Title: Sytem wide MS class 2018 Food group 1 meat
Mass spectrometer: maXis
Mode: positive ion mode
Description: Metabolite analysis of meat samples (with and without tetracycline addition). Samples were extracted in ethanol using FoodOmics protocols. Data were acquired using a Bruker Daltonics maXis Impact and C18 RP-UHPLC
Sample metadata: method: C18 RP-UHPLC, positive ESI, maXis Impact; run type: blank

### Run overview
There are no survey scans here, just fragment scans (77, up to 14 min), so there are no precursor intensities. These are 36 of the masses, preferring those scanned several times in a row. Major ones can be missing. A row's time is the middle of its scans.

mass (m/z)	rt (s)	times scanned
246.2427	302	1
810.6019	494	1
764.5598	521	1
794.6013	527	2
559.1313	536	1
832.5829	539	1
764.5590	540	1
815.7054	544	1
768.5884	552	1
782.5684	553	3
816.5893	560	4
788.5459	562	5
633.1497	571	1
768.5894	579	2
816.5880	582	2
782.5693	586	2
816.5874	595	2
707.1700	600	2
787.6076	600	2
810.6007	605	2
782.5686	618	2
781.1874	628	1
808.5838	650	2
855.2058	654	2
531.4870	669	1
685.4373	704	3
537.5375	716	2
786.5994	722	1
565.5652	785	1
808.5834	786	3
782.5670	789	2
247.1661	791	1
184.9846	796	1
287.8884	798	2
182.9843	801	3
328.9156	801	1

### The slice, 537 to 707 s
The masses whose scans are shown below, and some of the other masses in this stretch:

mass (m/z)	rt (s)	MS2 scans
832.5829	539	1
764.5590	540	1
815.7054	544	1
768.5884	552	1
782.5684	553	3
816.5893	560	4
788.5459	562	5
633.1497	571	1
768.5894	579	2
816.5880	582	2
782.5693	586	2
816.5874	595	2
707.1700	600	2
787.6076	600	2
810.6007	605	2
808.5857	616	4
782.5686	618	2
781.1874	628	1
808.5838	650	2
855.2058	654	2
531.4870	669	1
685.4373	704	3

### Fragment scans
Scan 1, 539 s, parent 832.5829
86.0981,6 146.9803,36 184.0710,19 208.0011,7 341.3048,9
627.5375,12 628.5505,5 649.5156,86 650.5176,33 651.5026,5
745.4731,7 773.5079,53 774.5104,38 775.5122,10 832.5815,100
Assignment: Ion formula probably C46H84NNaO8P+. Class: Glycerophospholipids.
Peaks:
  341.3048: C21H41O3+
  773.5079: C43H75NaO8P+ (loss of C3H9N)
  832.5815: precursor

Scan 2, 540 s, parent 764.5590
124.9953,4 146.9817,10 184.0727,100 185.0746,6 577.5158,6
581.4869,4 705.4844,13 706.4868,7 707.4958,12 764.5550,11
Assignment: Ion formula probably C42H80NNaO7P+.
Peaks:
  146.9817: C2H5NaO4P+
  705.4844: C39H71NaO7P+ (loss of C3H9N)
  707.4958: C39H73NaO7P+ (loss of C3H7N)
  764.5550: precursor

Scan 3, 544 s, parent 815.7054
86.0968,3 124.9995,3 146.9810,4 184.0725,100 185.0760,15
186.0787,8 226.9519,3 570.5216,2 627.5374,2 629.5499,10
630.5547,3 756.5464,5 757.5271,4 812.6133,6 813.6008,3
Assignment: Probably SM 42:1;O2, C47H95N2O6P, as [M+H]+.
Peaks:
  184.0725: C5H15NO4P+

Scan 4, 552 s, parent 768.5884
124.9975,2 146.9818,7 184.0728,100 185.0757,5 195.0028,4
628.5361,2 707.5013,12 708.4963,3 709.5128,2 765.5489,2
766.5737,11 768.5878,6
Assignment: Probably PC O-36:4, C44H82NO7P, as [M+H]+. This scan alone may not settle the call.
Peaks:
  184.0728: C5H15NO4P+
  768.5878: precursor

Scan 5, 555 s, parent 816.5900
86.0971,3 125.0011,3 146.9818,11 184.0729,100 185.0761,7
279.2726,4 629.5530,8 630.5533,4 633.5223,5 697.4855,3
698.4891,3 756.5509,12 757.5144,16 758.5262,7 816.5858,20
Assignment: Ion formula probably C46H84NNaO7P+. Class: Glycerophospholipids.
Peaks:
  146.9818: C2H5NaO4P+
  757.5144: C43H75NaO7P+ (loss of C3H9N)
  816.5858: precursor

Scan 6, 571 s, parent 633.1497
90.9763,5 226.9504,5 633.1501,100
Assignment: Likely siloxane background ion. This scan alone may not settle the call.

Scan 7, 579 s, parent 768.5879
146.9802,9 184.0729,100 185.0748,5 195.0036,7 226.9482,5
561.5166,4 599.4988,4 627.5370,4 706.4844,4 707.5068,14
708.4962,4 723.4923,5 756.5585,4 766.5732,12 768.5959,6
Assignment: Ion formula probably C44H83NO7P+. This ion alone may not settle the call.
Peaks:
  184.0729: C5H15NO4P+
  768.5959: precursor

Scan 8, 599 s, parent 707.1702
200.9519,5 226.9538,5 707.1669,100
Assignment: Likely siloxane background ion. This scan alone may not settle the call.

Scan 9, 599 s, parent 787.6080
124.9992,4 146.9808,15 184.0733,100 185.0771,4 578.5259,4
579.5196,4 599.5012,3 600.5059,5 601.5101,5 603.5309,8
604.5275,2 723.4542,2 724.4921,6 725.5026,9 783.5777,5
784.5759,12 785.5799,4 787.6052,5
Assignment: Ion formula probably C44H85NO8P+. Class: Glycerophospholipids. The selected precursor is its M+1 isotope peak.

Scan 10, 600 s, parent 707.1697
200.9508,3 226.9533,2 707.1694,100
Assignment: Likely siloxane background ion. This scan alone may not settle the call.

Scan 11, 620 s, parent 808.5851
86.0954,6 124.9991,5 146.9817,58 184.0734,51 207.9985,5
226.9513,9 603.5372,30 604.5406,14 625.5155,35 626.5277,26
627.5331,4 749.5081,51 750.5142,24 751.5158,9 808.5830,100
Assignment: A weak lead: PC 36:2, C44H84NO8P, [M+Na]+. This ion alone may not settle the call.
Peaks:
  146.9817: C2H5NaO4P+
  207.9985: C3H8NNaO6P+
  749.5081: C41H75NaO8P+ (loss of C3H9N)
  808.5830: precursor

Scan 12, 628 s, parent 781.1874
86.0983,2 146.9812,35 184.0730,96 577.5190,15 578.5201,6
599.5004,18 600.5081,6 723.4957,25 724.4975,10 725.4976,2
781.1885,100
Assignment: Likely siloxane background ion. This scan alone may not settle the call.

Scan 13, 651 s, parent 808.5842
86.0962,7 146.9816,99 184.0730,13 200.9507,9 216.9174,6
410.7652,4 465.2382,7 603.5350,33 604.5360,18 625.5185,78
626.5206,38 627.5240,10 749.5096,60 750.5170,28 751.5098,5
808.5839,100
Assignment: Ion C44H84NNaO8P+, likely [M+Na]+ of C44H84NO8P; structure open.
Peaks:
  86.0962: C5H12N+
  146.9816: C2H5NaO4P+
  465.2382: C23H39NaO6P+
  749.5096: C41H75NaO8P+ (loss of C3H9N)
  750.5170: C41H76NaO8P+•
  808.5839: precursor

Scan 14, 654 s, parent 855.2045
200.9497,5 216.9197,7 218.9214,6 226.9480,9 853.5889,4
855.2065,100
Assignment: Likely siloxane background ion. This scan alone may not settle the call.

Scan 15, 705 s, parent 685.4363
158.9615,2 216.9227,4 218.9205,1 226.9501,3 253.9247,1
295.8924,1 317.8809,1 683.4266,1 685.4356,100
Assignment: Ion formula C42H63NaO4P+; adduct and structure open. This ion alone may not settle the call.

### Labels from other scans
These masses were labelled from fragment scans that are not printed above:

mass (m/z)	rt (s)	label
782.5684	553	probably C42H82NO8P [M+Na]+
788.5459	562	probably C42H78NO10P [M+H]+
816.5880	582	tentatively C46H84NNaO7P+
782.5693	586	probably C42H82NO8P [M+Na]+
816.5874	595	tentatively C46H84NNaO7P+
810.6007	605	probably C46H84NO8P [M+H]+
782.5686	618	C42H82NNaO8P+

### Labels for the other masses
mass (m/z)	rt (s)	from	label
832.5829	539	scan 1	tentatively C46H84NNaO8P+
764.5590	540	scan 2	tentatively C42H80NNaO7P+
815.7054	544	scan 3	likely SM 42:1;O2, C47H95N2O6P [M+H]+
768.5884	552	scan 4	likely PC O-36:4, C44H82NO7P [M+H]+
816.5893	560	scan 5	tentatively C46H84NNaO7P+
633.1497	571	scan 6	probably a siloxane background ion
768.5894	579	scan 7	tentatively C44H83NO7P+
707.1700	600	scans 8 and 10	probably a siloxane background ion
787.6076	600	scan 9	perhaps an isotope peak of C44H85NO8P+
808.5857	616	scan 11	tentatively PC 36:2, C44H84NO8P [M+Na]+
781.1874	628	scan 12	probably a siloxane background ion
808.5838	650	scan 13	probably C44H84NO8P [M+Na]+
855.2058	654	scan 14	probably a siloxane background ion
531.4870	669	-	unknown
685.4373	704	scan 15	probably C42H63NaO4P+